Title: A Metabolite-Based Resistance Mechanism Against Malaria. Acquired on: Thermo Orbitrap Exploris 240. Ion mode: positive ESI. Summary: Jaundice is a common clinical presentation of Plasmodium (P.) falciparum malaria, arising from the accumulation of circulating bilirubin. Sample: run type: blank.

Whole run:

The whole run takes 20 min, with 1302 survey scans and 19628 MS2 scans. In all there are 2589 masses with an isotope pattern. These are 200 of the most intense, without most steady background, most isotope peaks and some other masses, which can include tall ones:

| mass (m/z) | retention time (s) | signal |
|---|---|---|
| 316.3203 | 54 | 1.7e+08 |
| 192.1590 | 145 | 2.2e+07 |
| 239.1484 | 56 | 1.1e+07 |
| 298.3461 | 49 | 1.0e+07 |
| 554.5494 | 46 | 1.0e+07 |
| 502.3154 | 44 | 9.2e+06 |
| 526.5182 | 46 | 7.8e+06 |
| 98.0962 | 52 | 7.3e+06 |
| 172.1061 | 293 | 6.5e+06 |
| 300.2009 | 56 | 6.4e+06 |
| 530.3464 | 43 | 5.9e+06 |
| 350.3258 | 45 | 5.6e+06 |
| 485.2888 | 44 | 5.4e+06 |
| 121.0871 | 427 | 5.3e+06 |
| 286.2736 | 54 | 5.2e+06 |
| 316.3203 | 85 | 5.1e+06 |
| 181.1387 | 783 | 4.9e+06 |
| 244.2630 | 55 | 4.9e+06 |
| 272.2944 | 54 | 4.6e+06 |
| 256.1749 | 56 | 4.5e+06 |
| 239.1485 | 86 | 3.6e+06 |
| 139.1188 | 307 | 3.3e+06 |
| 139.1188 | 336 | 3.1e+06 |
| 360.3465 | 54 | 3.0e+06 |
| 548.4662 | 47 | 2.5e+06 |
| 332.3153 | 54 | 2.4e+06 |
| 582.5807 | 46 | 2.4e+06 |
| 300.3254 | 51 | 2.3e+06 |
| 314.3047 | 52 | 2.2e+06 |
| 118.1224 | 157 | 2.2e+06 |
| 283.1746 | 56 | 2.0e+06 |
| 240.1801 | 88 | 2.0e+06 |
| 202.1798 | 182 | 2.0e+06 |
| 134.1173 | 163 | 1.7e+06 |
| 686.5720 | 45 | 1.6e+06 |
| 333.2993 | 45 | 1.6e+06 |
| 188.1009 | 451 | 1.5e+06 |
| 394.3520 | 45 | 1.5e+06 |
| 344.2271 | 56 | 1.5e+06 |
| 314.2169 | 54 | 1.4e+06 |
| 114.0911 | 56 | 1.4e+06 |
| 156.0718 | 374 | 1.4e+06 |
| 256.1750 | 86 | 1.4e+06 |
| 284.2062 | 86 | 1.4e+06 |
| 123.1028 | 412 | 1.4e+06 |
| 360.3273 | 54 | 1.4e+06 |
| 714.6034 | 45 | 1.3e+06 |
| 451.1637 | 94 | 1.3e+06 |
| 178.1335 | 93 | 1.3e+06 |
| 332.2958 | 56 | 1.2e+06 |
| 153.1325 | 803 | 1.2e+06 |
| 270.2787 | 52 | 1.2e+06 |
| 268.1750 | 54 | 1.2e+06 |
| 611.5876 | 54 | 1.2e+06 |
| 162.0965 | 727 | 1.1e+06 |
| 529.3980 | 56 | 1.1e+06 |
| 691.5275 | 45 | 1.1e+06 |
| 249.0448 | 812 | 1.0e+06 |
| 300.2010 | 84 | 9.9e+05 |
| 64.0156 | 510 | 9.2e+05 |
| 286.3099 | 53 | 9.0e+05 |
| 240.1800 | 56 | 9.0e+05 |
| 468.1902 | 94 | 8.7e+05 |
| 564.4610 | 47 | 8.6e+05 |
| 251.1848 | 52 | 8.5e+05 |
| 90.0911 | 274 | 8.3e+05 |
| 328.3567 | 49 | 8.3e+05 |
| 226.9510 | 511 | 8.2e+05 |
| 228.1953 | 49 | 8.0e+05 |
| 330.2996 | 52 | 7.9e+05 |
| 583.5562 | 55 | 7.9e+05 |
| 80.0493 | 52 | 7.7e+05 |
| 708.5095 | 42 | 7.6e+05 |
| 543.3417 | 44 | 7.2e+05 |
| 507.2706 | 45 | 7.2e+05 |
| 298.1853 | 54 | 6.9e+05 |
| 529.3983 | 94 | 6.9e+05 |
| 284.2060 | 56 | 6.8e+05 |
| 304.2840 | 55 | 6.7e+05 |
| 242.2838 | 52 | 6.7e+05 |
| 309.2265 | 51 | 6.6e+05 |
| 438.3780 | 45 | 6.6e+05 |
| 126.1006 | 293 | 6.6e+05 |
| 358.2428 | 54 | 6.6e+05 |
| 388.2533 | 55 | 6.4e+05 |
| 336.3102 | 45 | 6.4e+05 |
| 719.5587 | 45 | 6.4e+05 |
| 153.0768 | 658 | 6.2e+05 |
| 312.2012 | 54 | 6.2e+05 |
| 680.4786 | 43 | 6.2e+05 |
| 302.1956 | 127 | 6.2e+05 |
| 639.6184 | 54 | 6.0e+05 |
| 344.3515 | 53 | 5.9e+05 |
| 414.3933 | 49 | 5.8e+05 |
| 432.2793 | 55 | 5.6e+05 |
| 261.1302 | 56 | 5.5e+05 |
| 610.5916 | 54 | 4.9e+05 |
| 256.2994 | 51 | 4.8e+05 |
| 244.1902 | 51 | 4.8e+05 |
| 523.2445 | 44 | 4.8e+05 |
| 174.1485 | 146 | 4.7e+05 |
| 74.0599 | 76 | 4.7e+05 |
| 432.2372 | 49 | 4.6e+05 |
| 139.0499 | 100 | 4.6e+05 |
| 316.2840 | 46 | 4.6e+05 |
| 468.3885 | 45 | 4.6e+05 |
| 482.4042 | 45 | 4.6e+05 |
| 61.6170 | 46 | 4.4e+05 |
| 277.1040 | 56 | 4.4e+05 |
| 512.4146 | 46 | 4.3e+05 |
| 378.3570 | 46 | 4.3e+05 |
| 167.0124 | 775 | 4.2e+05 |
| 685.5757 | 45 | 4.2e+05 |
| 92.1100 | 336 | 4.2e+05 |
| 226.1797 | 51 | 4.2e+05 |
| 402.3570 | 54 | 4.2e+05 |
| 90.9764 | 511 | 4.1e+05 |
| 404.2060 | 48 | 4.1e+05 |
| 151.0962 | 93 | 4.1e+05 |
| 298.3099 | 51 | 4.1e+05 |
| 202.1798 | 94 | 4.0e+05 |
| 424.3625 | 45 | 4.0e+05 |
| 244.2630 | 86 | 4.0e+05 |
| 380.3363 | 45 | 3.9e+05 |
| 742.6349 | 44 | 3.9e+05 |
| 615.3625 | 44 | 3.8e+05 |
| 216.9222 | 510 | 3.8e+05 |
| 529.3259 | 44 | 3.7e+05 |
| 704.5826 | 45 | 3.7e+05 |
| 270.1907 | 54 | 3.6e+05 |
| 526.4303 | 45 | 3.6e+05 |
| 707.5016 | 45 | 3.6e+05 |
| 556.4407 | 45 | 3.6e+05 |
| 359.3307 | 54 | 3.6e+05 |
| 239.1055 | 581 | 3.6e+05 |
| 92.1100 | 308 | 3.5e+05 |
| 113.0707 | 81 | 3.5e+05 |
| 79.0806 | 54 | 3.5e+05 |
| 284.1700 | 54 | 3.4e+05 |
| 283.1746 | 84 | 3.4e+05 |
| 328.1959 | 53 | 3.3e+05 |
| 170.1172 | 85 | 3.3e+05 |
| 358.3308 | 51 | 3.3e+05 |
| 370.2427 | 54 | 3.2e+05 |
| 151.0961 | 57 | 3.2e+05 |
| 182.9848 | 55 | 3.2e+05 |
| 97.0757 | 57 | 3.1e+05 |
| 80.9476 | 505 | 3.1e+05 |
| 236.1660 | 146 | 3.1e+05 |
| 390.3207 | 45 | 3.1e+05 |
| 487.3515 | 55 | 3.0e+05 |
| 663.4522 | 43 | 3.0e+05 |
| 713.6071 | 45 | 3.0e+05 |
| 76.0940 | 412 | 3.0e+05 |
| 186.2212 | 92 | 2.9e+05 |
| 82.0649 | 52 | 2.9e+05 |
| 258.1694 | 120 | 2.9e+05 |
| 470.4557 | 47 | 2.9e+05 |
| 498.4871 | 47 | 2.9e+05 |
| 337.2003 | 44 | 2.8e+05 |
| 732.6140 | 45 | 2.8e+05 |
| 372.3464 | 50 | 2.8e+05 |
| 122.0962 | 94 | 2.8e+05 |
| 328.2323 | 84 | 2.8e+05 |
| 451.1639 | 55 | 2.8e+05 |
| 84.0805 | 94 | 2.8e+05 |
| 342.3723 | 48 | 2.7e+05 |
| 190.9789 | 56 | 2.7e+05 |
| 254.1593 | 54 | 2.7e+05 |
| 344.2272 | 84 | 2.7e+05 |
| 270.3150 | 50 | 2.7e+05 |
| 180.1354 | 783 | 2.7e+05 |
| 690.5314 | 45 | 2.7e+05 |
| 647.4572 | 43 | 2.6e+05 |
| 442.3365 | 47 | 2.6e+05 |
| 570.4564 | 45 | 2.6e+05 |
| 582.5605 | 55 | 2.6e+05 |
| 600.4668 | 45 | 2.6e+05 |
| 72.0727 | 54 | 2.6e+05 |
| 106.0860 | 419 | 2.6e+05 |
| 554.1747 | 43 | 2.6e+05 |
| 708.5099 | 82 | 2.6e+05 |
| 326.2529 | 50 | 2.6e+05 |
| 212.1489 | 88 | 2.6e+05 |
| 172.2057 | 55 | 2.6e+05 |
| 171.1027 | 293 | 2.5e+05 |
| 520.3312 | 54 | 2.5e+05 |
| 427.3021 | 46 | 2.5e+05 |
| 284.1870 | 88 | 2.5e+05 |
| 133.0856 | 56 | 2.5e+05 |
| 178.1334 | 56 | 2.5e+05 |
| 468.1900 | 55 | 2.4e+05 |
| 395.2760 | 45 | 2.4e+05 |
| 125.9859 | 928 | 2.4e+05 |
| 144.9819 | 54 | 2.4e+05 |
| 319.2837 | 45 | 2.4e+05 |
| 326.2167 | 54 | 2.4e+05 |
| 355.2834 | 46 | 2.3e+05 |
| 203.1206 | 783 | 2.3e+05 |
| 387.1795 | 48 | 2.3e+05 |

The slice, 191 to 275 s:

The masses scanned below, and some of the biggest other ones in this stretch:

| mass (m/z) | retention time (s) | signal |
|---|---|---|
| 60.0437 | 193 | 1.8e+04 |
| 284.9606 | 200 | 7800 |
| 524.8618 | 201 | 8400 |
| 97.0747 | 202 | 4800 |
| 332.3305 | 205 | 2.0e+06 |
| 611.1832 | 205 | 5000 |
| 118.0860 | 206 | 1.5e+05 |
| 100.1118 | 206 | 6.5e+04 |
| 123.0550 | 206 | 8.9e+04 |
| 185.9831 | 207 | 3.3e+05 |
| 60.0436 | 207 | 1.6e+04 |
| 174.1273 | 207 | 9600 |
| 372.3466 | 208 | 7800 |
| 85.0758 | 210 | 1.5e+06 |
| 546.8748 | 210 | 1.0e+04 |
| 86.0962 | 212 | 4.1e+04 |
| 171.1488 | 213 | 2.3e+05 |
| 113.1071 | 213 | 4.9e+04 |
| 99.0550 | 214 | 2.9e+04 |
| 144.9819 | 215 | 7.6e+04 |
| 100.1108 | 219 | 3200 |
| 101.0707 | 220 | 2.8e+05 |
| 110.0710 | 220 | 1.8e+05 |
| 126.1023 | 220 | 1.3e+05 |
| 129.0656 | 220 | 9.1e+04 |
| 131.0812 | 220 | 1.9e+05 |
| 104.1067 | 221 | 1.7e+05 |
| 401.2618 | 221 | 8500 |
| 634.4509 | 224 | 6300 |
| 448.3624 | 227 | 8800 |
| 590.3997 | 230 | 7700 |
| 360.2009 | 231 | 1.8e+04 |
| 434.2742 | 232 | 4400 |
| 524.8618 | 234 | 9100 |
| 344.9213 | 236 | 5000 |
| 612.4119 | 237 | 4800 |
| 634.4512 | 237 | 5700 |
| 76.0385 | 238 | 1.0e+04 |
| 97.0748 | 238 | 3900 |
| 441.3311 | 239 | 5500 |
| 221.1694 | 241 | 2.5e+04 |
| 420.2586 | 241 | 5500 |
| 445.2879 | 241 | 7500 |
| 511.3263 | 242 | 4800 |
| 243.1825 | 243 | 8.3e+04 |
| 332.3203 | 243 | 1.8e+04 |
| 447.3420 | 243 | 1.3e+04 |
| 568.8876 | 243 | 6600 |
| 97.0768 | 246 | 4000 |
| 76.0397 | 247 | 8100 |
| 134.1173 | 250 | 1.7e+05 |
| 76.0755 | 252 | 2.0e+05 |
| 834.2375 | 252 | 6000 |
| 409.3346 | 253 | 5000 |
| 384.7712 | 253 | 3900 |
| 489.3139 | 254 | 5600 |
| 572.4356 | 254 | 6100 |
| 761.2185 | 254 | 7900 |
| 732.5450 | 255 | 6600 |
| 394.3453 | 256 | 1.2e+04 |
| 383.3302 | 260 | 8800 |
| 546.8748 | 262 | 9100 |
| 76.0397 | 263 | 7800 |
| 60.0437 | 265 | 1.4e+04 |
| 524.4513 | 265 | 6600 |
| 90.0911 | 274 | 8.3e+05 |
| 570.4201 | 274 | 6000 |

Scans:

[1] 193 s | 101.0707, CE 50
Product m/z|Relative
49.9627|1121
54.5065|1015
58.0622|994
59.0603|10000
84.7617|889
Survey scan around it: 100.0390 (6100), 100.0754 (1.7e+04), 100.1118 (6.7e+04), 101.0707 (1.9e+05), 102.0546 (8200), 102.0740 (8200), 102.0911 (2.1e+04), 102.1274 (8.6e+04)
Composition C4H9N2O+; not identified further. (p = 0.99).
Peaks: 59.0603 C2H7N2+ (C2H2O lost)

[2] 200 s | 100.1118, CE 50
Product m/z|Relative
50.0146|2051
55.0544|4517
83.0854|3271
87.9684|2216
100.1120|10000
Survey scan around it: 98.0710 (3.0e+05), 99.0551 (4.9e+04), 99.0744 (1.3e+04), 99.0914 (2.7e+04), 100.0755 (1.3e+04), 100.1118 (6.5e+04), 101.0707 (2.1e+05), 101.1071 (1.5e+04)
Composition C6H14N+; not identified further. (p = 1.00).
Peaks: 55.0544 C4H7+ (C2H7N lost); 83.0854 C6H11+ (NH3 lost); 100.1120 precursor

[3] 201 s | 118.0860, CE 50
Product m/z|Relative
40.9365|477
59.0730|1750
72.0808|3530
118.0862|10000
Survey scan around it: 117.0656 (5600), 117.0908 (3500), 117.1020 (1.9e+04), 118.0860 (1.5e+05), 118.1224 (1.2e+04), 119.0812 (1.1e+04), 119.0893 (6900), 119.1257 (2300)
Composition C5H12NO2+; not identified further. (p = 1.00). Likely class: Carboxylic acids and derivatives.
Peaks: 72.0808 C4H10N+ (CH2O2 lost); 118.0862 precursor

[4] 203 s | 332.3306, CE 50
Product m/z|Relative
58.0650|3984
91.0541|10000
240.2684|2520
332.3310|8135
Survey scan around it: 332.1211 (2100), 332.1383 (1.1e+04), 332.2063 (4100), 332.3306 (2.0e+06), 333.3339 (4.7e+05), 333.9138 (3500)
Benzyl-dimethyl-tetradecylammonium, CCCCCCCCCCCCCC[N+](C)(C)Cc1ccccc1 or a close isomer (C23H42N, [M]+). (p = 0.97). Likely class: Benzene and substituted derivatives.
Peaks: 58.0650 C3H8N+; 91.0541 C7H7+; 240.2684 C16H34N+ (C7H8 lost); 332.3310 precursor

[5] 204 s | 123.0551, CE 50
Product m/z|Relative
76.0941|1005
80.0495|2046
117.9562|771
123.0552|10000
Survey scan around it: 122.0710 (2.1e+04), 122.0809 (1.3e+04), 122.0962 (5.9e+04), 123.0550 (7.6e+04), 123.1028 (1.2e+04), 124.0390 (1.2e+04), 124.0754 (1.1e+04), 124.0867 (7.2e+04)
Composition C6H7N2O+; not identified further. (p = 1.00).
Ranked candidates for C6H6N2O [M+H]+: Nicotinamide, NC(=O)c1cccnc1 0.32; Isonicotinamide, NC(=O)c1ccncc1 0.09; 4H-pyrrolo[1,2-e][1,2,5]oxadiazine, C1=NOc2cccn2C1 0.05; something else 0.54
Peaks: 80.0495 C5H6N+ (HNCO lost); 123.0552 precursor

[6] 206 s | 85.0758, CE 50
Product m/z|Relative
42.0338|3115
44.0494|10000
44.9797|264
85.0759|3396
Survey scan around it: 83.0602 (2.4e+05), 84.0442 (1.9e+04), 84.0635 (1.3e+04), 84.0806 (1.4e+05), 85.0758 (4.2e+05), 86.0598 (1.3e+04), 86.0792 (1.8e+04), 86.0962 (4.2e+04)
Composition C4H9N2+; not identified further. (p = 0.92).
Peaks: 42.0338 C2H4N+ (C2H5N lost); 44.0494 C2H6N+ (C2H3N lost); 85.0759 precursor

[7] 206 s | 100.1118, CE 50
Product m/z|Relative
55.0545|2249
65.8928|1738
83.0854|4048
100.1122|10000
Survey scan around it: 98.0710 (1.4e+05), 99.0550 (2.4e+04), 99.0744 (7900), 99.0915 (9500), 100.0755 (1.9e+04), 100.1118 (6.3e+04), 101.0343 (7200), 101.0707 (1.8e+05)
Composition C6H14N+; not identified further. (p = 1.00).
Peaks: 55.0545 C4H7+ (C2H7N lost); 83.0854 C6H11+ (NH3 lost); 100.1122 precursor

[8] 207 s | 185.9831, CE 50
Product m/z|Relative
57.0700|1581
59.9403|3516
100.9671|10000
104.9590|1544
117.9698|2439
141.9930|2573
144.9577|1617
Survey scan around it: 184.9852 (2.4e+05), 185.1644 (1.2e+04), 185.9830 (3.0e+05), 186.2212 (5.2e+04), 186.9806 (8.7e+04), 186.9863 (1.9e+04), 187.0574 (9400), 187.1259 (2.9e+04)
Reads as inorganic or metal-containing ion. (p = 0.80)

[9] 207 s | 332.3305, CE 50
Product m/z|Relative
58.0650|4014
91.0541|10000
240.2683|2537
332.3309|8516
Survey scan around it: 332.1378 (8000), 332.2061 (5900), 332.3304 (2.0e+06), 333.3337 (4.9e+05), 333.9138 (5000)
Benzyl-dimethyl-tetradecylammonium, CCCCCCCCCCCCCC[N+](C)(C)Cc1ccccc1 or a close isomer (C23H42N, [M]+). (p = 0.97). Likely class: Benzene and substituted derivatives.
Peaks: 58.0650 C3H8N+; 91.0541 C7H7+; 240.2683 C16H34N+ (C7H8 lost); 332.3309 precursor

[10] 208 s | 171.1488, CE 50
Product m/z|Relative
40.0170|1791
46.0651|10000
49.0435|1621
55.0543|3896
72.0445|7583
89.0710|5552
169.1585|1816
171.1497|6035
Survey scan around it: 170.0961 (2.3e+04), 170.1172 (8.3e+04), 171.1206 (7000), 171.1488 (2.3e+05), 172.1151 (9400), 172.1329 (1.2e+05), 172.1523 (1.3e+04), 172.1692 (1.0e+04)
[M+H]+ of C9H18N2O, probably 3-Cyclohexyl-1,1-dimethylurea, CN(C)C(=O)NC1CCCCC1. (p = 0.90). Likely class: Organic carbonic acids and derivatives.
Ranked candidates for C9H18N2O [M+H]+: 3-Cyclohexyl-1,1-dimethylurea, CN(C)C(=O)NC1CCCCC1 0.90; something else 0.10
Peaks: 46.0651 C2H8N+; 55.0543 C4H7+; 72.0445 C3H6NO+ (C6H13N lost); 89.0710 C3H9N2O+ (C6H10 lost); 171.1497 precursor

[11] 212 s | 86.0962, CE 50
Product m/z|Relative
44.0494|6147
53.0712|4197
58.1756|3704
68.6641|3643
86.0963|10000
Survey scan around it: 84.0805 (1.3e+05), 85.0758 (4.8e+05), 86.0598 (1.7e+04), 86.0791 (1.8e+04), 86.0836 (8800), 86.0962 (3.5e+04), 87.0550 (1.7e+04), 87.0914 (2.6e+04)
Composition C5H12N+; not identified further. This scan alone may not settle the call. The spectrum may be mixed.

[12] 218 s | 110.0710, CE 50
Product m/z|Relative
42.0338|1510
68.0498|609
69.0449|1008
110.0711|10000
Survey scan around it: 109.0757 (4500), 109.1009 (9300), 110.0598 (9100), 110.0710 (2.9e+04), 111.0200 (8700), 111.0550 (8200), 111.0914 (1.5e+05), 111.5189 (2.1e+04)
Composition C5H8N3+; not identified further. (p = 1.00).
Peaks: 42.0338 C2H4N+ (C3H4N2 lost); 68.0498 C4H6N+ (CH2N2 lost); 69.0449 C3H5N2+ (C2H3N lost); 110.0711 precursor

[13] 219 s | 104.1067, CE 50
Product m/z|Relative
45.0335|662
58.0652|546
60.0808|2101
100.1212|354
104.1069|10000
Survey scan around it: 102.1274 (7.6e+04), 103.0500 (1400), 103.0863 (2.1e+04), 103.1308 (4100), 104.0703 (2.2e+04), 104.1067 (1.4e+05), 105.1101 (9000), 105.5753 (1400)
Composition C5H14NO+; not identified further. (p = 1.00). Likely class: Organonitrogen compounds.
Peaks: 45.0335 C2H5O+ (C3H9N lost); 58.0652 C3H8N+ (C2H6O lost); 60.0808 C3H10N+ (C2H4O lost); 104.1069 precursor

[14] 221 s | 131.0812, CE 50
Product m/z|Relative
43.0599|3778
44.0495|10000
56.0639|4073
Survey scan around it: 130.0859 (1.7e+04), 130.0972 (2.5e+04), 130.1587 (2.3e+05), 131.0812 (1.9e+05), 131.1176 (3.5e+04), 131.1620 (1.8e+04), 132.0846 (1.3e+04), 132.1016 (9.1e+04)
Composition C5H11N2O2+; not identified further. (p = 0.91).
Peaks: 44.0495 C2H6N+ (C3H5NO2 lost)

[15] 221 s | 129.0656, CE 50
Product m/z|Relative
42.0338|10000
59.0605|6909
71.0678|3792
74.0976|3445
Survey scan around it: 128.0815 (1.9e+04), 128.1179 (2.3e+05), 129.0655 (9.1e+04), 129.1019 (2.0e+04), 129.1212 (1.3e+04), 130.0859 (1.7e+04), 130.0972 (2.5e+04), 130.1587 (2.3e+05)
Composition C5H9N2O2+; not identified further. (p = 0.96).
Peaks: 42.0338 C2H4N+ (C3H5NO2 lost); 59.0605 C2H7N2+ (C3H2O2 lost)

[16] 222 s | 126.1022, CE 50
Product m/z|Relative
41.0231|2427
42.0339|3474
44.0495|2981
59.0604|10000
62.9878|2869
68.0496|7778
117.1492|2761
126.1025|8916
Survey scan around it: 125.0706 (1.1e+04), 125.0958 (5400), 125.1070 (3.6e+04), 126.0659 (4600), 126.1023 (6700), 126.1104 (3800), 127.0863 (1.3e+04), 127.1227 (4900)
Ion C6H12N3+, likely [M+H]+ of C6H11N3; structure open. (p = 0.94).
Peaks: 42.0339 C2H4N+ (C4H8N2 lost); 44.0495 C2H6N+ (C4H6N2 lost); 59.0604 C2H7N2+ (C4H5N lost); 68.0496 C4H6N+ (C2H6N2 lost); 126.1025 precursor

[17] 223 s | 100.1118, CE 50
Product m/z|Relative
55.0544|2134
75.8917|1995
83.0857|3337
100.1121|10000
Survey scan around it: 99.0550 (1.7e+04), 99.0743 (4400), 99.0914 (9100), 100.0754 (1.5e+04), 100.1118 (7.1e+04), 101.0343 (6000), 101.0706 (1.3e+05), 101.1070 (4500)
Composition C6H14N+; not identified further. (p = 1.00).
Peaks: 55.0544 C4H7+ (C2H7N lost); 83.0857 C6H11+ (NH3 lost); 100.1121 precursor

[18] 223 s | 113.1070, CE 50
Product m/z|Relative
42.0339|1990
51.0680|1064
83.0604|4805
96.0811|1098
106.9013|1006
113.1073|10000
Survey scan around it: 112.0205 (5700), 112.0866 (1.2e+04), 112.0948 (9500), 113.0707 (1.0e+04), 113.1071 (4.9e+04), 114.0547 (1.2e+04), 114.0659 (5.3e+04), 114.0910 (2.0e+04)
Composition C6H13N2+; not identified further. (p = 0.99).
Peaks: 42.0339 C2H4N+ (C4H9N lost); 83.0604 C4H7N2+ (C2H6 lost); 96.0811 C6H10N+ (NH3 lost); 113.1073 precursor

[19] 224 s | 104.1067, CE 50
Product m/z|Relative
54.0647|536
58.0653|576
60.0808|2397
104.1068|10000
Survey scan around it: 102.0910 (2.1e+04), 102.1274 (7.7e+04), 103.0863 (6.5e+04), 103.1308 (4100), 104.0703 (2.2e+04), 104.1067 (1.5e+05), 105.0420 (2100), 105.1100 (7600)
Composition C5H14NO+; not identified further. (p = 1.00).
Peaks: 58.0653 C3H8N+ (C2H6O lost); 60.0808 C3H10N+ (C2H4O lost); 104.1068 precursor

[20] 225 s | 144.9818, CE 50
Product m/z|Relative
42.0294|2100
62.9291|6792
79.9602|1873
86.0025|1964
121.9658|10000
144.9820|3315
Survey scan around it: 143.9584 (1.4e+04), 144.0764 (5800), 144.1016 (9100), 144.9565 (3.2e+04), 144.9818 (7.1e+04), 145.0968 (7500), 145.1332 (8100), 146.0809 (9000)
Reads as inorganic or metal-containing ion. (p = 0.65)

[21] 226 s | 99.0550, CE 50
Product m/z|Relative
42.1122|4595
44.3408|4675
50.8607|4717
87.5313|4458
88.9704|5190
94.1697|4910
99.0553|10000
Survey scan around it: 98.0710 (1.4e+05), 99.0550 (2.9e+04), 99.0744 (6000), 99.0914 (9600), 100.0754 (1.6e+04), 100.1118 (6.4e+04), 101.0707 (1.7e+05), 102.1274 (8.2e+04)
Tentative composition C4H7N2O+. Another ion of the same compound would help confirm this. Much of the strong signal is not assigned to this ion.

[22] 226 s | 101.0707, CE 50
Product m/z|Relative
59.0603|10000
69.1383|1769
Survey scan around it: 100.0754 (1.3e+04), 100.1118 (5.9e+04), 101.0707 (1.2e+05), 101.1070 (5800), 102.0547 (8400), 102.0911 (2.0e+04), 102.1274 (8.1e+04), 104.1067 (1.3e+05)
Composition C4H9N2O+; not identified further. This scan alone may not settle the call. (p = 0.97).
Peaks: 59.0603 C2H7N2+ (C2H2O lost)

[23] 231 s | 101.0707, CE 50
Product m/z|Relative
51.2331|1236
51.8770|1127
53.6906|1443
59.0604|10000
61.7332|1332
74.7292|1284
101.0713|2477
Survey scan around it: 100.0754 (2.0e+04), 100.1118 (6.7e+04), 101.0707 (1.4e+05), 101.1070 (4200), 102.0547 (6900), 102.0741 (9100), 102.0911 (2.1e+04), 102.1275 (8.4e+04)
Composition C4H9N2O+; not identified further. This scan alone may not settle the call. (p = 0.97).
Peaks: 59.0604 C2H7N2+ (C2H2O lost); 101.0713 precursor

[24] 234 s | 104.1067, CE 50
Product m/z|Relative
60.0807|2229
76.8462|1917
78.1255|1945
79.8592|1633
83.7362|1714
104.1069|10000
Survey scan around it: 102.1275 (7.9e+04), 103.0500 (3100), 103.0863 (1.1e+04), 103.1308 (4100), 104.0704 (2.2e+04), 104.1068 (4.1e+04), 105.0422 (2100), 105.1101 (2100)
Composition C5H14NO+; not identified further. This scan alone may not settle the call.

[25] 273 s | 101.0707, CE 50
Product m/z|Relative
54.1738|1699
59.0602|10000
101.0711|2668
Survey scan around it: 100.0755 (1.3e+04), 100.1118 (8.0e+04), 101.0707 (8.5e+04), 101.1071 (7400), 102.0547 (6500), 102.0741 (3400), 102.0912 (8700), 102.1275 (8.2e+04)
Composition C4H9N2O+; not identified further. This scan alone may not settle the call. (p = 0.97).
Peaks: 59.0602 C2H7N2+ (C2H2O lost); 101.0711 precursor

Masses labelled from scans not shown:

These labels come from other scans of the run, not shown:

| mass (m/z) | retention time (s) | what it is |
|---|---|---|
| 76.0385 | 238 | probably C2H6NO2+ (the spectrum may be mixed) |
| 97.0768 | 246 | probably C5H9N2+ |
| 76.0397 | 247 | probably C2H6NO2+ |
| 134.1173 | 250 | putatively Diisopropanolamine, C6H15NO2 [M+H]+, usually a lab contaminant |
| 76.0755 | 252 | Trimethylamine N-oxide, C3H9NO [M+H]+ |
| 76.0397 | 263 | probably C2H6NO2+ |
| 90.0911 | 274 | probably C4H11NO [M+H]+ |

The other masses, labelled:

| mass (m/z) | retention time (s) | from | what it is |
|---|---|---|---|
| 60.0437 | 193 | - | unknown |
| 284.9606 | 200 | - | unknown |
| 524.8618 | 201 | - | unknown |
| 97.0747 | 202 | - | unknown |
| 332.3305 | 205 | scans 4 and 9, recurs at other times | Benzyl-dimethyl-tetradecylammonium or an isomer, C23H42N [M]+, usually a lab contaminant (perhaps background, or a peak's tail) |
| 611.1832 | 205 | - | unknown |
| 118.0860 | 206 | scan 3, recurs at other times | C5H12NO2+ (perhaps background, or a peak's tail) |
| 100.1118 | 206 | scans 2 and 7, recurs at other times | C6H14N+ (perhaps background, or a peak's tail) |
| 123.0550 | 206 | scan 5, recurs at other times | C6H7N2O+ (perhaps background, or a peak's tail) |
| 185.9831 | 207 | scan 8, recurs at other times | probably an inorganic or metal-containing ion (perhaps background, or a peak's tail) |
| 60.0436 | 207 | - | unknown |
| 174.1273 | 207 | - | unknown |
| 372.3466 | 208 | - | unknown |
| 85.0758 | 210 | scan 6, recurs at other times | C4H9N2+ (perhaps background, or a peak's tail) |
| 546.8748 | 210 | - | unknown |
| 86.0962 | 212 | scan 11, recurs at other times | probably C5H12N+ (the spectrum may be mixed) (perhaps background, or a peak's tail) |
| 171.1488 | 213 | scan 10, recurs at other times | likely 3-Cyclohexyl-1,1-dimethylurea, C9H18N2O [M+H]+ (perhaps background, or a peak's tail) |
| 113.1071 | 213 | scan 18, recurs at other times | C6H13N2+ (perhaps background, or a peak's tail) |
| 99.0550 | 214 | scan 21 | tentatively C4H7N2O+ (the spectrum may be mixed) |
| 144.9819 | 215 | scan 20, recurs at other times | probably an inorganic or metal-containing ion (perhaps background, or a peak's tail) |
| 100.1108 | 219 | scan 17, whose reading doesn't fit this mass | unknown |
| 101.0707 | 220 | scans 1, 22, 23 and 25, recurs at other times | C4H9N2O+ (perhaps background, or a peak's tail) |
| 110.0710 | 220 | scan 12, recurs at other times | C5H8N3+ (perhaps background, or a peak's tail) |
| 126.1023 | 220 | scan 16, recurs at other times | probably C6H11N3 [M+H]+ (perhaps background, or a peak's tail) |
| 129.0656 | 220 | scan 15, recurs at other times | C5H9N2O2+ (perhaps background, or a peak's tail) |
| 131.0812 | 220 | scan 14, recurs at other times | C5H11N2O2+ (perhaps background, or a peak's tail) |
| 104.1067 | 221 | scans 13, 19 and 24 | C5H14NO+ |
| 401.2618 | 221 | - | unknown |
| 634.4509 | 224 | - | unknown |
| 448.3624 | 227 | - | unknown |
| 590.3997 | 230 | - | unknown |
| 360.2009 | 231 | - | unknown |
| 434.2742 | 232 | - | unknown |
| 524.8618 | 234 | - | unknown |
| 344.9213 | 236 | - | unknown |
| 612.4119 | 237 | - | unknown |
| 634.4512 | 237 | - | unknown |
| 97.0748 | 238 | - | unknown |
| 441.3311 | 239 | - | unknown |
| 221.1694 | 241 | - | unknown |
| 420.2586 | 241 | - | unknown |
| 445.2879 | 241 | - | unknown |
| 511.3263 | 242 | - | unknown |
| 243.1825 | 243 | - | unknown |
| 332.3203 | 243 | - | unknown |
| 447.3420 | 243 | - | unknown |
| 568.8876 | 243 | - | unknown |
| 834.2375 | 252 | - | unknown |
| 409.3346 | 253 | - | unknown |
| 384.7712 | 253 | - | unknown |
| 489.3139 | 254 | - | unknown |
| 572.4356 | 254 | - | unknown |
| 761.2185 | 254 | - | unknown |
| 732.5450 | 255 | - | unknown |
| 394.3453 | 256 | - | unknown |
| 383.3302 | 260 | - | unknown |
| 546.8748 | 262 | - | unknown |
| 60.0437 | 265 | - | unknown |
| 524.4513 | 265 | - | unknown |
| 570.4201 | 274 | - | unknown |